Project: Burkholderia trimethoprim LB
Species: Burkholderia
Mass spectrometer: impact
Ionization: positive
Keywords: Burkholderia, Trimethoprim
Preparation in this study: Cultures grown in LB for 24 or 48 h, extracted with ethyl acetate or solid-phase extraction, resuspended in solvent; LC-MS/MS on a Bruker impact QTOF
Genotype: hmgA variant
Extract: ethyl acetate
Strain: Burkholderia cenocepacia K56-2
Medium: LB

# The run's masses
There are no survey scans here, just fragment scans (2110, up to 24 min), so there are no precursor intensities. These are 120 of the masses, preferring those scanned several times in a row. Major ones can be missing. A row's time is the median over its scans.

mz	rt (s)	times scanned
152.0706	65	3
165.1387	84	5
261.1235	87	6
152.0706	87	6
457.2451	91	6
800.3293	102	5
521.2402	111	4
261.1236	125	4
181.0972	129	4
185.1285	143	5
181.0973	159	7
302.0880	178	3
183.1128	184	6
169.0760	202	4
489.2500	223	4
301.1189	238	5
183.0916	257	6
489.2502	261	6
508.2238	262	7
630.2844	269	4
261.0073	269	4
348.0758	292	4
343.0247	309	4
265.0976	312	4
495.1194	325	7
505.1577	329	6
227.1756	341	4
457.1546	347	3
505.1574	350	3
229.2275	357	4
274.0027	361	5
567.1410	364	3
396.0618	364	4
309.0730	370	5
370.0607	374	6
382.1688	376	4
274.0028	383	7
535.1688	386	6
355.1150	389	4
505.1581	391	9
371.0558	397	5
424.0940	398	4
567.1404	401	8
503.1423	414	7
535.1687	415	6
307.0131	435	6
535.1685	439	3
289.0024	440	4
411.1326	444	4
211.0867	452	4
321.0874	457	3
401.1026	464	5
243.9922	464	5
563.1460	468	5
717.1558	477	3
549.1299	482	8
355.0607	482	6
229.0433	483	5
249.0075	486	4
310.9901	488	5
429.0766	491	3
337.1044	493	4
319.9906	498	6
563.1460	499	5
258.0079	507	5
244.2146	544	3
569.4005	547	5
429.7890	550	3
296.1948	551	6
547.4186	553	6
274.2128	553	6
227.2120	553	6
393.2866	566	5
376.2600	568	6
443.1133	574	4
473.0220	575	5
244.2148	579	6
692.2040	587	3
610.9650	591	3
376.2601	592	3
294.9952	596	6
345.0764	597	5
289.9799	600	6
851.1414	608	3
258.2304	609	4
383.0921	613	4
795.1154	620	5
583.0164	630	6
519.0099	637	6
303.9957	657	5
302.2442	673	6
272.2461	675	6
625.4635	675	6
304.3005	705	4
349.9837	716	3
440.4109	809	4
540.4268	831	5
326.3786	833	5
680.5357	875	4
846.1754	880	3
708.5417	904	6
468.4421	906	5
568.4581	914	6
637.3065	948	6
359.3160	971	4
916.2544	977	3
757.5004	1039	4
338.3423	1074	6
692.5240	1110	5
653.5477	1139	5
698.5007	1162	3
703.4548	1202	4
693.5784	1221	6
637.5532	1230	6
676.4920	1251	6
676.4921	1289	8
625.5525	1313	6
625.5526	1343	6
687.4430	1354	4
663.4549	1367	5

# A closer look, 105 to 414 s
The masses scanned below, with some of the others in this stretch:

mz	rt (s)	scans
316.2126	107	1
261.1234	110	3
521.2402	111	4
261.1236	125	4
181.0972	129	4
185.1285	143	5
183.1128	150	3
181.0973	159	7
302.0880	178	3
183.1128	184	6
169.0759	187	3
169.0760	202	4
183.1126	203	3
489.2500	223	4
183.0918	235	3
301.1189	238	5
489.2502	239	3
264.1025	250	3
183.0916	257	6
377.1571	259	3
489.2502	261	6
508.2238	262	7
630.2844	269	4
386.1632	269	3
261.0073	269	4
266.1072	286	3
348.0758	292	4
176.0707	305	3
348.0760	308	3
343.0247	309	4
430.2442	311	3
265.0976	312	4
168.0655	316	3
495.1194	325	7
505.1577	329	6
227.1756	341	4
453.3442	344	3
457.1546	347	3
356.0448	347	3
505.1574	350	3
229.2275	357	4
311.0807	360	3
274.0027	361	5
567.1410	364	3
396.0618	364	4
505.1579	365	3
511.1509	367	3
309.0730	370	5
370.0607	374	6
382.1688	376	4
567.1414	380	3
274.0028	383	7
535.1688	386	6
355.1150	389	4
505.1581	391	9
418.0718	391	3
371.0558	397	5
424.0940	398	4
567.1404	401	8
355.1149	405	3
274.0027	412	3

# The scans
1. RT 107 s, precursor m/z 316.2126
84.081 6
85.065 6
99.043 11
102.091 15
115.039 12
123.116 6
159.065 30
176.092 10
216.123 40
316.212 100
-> Tentatively COC(=O)CCC(=O)OCCN1C(C)(C)CC(O)CC1(C)C (C16H29NO5, [M+H]+).
Chance of each structure for C16H29NO5 [M+H]+:
  COC(=O)CCC(=O)OCCN1C(C)(C)CC(O)CC1(C)C, p=0.65
  C=C(CC(=O)OC)OOCCN1C(C)(C)CC(O)CC1(C)C, p=0.06
  COC(=O)CCC(=O)OCCN1C(C)(C)CCC(O)C1(C)C, p=0.03
  other, p=0.26

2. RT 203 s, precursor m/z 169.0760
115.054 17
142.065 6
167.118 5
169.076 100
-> Tentatively Norharman, c1ccc2c(c1)[nH]c1cnccc12 (C11H8N2, [M+H]+).
Chance of each structure for C11H8N2 [M+H]+:
  Norharman, c1ccc2c(c1)[nH]c1cnccc12, p=0.55
  5-Carboline, c1ccc2c(c1)[nH]c1ccncc12, p=0.04
  other, p=0.41

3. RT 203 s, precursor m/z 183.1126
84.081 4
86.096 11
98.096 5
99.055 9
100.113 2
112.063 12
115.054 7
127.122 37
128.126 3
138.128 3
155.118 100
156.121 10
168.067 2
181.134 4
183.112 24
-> C9H15N2O2+; most likely C9H14N2O2 as [M+H]+. No structure assigned.
Chance of each structure for C9H14N2O2 [M+H]+:
  Cyclo(dehydroala-Leu), C=C1NC(=O)C(CC(C)C)NC1=O, p=0.25
  Brevibactin B, CC=C1NC(=O)C(C(C)C)NC1=O, p=0.04
  other, p=0.71

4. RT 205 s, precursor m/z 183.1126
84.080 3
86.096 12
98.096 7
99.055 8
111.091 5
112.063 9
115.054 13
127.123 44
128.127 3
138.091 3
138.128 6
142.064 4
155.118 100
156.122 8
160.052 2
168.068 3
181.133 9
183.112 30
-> C9H15N2O2+; most likely C9H14N2O2 as [M+H]+. No structure assigned.
Chance of each structure for C9H14N2O2 [M+H]+:
  Cyclo(dehydroala-Leu), C=C1NC(=O)C(CC(C)C)NC1=O, p=0.25
  Brevibactin B, CC=C1NC(=O)C(C(C)C)NC1=O, p=0.04
  other, p=0.71

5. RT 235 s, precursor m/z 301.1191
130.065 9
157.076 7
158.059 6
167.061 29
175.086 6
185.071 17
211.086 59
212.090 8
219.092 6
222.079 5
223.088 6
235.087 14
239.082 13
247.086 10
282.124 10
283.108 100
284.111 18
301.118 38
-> Tentatively 3,4,5-trihydroxy-1-(9H-pyrido[3,4-b]indol-1-yl)pentan-1-one, O=C(CC(O)C(O)CO)c1nccc2c1[nH]c1ccccc12 (C16H16N2O4, [M+H]+).
Chance of each structure for C16H16N2O4 [M+H]+:
  3,4,5-trihydroxy-1-(9H-pyrido[3,4-b]indol-1-yl)pentan-1-one, O=C(CC(O)C(O)CO)c1nccc2c1[nH]c1ccccc12, p=0.55
  3,4,5-trihydroxy-2-(9H-pyrido[3,4-b]indol-1-yl)pentanal, O=CC(c1nccc2c1[nH]c1ccccc12)C(O)C(O)CO, p=0.04
  other, p=0.41

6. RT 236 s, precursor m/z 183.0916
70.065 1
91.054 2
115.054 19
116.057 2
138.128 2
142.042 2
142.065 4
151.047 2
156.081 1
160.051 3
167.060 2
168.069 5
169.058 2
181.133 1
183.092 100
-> Likely Harman, Cc1nccc2c1[nH]c1ccccc12 (C12H10N2, [M+H]+). Class: Harmala alkaloids.
Chance of each structure for C12H10N2 [M+H]+:
  Harman, Cc1nccc2c1[nH]c1ccccc12, p=0.89
  other, p=0.11

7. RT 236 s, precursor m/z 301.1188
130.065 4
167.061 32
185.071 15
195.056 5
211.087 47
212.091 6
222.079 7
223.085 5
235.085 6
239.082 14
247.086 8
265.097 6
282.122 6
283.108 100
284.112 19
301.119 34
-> Tentatively 3,4,5-trihydroxy-1-(9H-pyrido[3,4-b]indol-1-yl)pentan-1-one, O=C(CC(O)C(O)CO)c1nccc2c1[nH]c1ccccc12 (C16H16N2O4, [M+H]+).
Chance of each structure for C16H16N2O4 [M+H]+:
  3,4,5-trihydroxy-1-(9H-pyrido[3,4-b]indol-1-yl)pentan-1-one, O=C(CC(O)C(O)CO)c1nccc2c1[nH]c1ccccc12, p=0.55
  3,4,5-trihydroxy-2-(9H-pyrido[3,4-b]indol-1-yl)pentanal, O=CC(c1nccc2c1[nH]c1ccccc12)C(O)C(O)CO, p=0.04
  other, p=0.41

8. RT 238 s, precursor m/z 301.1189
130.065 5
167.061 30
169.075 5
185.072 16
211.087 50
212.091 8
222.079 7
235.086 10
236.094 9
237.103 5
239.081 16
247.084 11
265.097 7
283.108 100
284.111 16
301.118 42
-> Tentatively 3,4,5-trihydroxy-1-(9H-pyrido[3,4-b]indol-1-yl)pentan-1-one, O=C(CC(O)C(O)CO)c1nccc2c1[nH]c1ccccc12 (C16H16N2O4, [M+H]+).
Chance of each structure for C16H16N2O4 [M+H]+:
  3,4,5-trihydroxy-1-(9H-pyrido[3,4-b]indol-1-yl)pentan-1-one, O=C(CC(O)C(O)CO)c1nccc2c1[nH]c1ccccc12, p=0.55
  3,4,5-trihydroxy-2-(9H-pyrido[3,4-b]indol-1-yl)pentanal, O=CC(c1nccc2c1[nH]c1ccccc12)C(O)C(O)CO, p=0.04
  other, p=0.41

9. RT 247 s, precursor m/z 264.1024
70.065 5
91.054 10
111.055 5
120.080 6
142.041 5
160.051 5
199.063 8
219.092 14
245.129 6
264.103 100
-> Composition C17H14NO2+; not identified further. A better scan would help confirm this.

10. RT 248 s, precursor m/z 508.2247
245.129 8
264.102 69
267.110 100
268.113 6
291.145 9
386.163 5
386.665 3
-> Candidate ion formulas, none certain: C26H35N3NaO4S+, score 0.13.

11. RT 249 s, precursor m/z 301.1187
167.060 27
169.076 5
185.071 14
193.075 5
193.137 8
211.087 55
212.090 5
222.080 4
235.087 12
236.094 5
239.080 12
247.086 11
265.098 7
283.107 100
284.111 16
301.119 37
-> Tentatively 3,4,5-trihydroxy-1-(9H-pyrido[3,4-b]indol-1-yl)pentan-1-one, O=C(CC(O)C(O)CO)c1nccc2c1[nH]c1ccccc12 (C16H16N2O4, [M+H]+). Class: Harmala alkaloids.
Chance of each structure for C16H16N2O4 [M+H]+:
  3,4,5-trihydroxy-1-(9H-pyrido[3,4-b]indol-1-yl)pentan-1-one, O=C(CC(O)C(O)CO)c1nccc2c1[nH]c1ccccc12, p=0.55
  other, p=0.45

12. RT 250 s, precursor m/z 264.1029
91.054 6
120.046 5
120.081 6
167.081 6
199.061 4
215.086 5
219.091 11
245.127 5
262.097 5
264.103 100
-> Tentative composition C17H14NO2+. A better scan would help confirm this.

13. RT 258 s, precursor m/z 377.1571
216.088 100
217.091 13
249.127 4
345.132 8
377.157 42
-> C16H21N6O5+; most likely C16H20N6O5 as [M+H]+. No structure assigned.
Chance of each structure for C16H20N6O5 [M+H]+:
  COC(=O)NC(CCc1c(C)nc2n(C)c3nc[nH]c3c(=O)n12)C(=O)OC, p=0.48
  other, p=0.52

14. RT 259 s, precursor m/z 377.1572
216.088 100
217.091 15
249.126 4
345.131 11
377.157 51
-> C16H21N6O5+; most likely C16H20N6O5 as [M+H]+. No structure assigned.
Chance of each structure for C16H20N6O5 [M+H]+:
  COC(=O)NC(CCc1c(C)nc2n(C)c3nc[nH]c3c(=O)n12)C(=O)OC, p=0.48
  other, p=0.52

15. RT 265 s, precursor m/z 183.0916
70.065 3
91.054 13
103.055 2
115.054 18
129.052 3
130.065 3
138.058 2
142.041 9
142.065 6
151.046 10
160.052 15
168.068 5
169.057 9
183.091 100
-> Composition C12H11N2+; not identified further.

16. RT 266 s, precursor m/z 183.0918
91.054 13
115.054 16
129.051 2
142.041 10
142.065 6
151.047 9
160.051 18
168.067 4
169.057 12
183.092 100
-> Composition C12H11N2+; not identified further.

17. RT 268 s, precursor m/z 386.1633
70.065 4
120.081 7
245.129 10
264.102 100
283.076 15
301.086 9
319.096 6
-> Tentative composition C22H20N5O2+. Possibly formed in the source.

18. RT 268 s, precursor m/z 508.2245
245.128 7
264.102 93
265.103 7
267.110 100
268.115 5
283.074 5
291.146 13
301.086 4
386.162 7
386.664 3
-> Candidate ion formulas, none certain: C26H35N3NaO4S+, score 0.13.

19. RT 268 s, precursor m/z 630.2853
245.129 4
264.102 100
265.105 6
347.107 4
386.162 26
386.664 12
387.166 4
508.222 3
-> Candidate ion formulas, none certain: C32H44N3O8S+, score 0.11.

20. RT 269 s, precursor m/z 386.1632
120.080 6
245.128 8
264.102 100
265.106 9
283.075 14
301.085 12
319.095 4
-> Tentative composition C22H20N5O2+. Possibly formed in the source.

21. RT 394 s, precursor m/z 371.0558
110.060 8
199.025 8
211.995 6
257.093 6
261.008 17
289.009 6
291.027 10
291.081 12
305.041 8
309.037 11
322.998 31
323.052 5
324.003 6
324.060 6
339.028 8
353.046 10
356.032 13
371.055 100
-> Losses from the precursor: CH4O to 339.028, CH4S to 323.052. Low-mass fragments fit 110.060 C6H8NO+.

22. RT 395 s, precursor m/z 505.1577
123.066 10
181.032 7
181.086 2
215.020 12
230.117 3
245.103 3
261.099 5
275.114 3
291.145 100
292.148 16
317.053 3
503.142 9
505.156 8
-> Candidate ion formulas, none certain: C23H29N4O5S2+, score 0.09. Low-mass fragments fit 123.066 C5H7N4+.

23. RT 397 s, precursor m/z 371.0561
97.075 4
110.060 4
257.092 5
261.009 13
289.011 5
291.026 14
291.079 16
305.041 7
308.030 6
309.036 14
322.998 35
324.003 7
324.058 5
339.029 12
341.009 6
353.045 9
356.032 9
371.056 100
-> Tentative composition C16H17Cl2N2O4+. Another ion of the same compound would help confirm this.

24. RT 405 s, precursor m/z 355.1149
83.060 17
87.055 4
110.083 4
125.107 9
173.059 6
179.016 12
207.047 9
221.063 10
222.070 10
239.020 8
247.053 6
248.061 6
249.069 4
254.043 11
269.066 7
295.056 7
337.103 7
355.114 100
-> Likely calcium adduct ion: CaC18H23N2OS+.

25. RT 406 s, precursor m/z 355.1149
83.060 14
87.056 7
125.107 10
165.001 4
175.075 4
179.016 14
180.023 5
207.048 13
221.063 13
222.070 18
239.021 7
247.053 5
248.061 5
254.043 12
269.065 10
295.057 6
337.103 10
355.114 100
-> Likely calcium adduct ion: CaC18H23N2OS+.

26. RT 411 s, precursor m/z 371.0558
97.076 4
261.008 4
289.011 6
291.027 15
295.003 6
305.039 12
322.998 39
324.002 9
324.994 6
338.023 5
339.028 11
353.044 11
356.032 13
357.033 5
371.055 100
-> Losses from the precursor: H2O to 353.044, CH4O to 339.028. Low-mass fragments fit 97.076 C5H9N2+.

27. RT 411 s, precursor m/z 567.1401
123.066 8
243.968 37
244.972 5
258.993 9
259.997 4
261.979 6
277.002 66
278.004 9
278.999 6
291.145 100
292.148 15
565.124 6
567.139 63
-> Candidate ion formulas, none certain: C23H27N4O11S+, score 0.19. Low-mass fragments fit 123.066 C5H7N4+.

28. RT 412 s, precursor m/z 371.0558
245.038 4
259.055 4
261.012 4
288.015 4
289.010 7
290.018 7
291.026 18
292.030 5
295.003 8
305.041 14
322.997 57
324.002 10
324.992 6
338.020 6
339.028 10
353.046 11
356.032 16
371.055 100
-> Losses from the precursor: H2O to 353.046, CH4O to 339.028.

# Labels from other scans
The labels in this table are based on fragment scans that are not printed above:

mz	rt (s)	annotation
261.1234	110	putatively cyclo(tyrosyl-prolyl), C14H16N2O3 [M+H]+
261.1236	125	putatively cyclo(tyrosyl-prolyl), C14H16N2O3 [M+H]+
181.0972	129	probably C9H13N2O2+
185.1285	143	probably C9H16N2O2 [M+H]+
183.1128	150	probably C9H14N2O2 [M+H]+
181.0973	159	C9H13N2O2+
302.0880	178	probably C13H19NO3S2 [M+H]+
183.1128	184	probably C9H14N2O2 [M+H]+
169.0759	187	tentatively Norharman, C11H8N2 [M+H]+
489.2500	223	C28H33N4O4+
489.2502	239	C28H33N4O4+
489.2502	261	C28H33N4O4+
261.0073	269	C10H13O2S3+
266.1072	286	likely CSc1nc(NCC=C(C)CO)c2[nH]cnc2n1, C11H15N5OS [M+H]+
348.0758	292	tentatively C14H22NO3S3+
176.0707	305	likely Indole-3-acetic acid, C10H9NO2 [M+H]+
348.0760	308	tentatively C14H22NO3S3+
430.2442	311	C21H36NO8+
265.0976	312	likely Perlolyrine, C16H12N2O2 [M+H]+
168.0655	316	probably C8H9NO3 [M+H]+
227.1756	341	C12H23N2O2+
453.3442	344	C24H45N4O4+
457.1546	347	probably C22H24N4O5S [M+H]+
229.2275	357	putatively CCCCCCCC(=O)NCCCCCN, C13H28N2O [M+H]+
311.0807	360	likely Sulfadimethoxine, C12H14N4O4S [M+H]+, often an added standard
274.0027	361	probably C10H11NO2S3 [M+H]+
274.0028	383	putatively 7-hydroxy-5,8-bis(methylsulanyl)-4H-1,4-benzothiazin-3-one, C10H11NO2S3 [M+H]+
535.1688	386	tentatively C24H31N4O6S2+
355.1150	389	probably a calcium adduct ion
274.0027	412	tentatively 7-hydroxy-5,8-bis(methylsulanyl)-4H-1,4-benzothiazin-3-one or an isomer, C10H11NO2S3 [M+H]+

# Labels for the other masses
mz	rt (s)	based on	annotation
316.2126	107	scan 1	tentatively COC(=O)CCC(=O)OCCN1C(C)(C)CC(O)CC1(C)C, C16H29NO5 [M+H]+, usually a lab contaminant
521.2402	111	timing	probably [2M+H]+ of the molecule that gives 261.1234 (putatively cyclo(tyrosyl-prolyl))
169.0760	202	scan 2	tentatively Norharman, C11H8N2 [M+H]+
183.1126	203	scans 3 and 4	probably C9H14N2O2 [M+H]+
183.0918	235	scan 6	likely Harman, C12H10N2 [M+H]+
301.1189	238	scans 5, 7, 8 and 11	tentatively 3,4,5-trihydroxy-1-(9H-pyrido[3,4-b]indol-1-yl)pentan-1-one, C16H16N2O4 [M+H]+
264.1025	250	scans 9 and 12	probably C17H14NO2+
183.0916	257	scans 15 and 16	probably C12H11N2+
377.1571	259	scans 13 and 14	probably C16H20N6O5 [M+H]+
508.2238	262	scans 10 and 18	unassigned
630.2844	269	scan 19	unassigned
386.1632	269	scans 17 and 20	tentatively C22H20N5O2+
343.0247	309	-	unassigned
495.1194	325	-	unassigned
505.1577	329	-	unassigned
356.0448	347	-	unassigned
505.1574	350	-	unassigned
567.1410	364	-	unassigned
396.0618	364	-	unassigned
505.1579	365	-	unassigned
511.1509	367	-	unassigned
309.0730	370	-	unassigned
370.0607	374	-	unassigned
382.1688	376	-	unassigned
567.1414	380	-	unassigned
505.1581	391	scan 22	unassigned
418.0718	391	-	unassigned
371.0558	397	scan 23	tentatively C16H17Cl2N2O4+
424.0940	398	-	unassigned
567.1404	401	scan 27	unassigned
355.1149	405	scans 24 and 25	probably a calcium adduct ion

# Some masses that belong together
- At 110 s, 2 masses probably come from one molecule, putatively cyclo(tyrosyl-prolyl) (C14H16N2O3): 261.1234 [M+H]+ and 521.2402 [2M+H]+.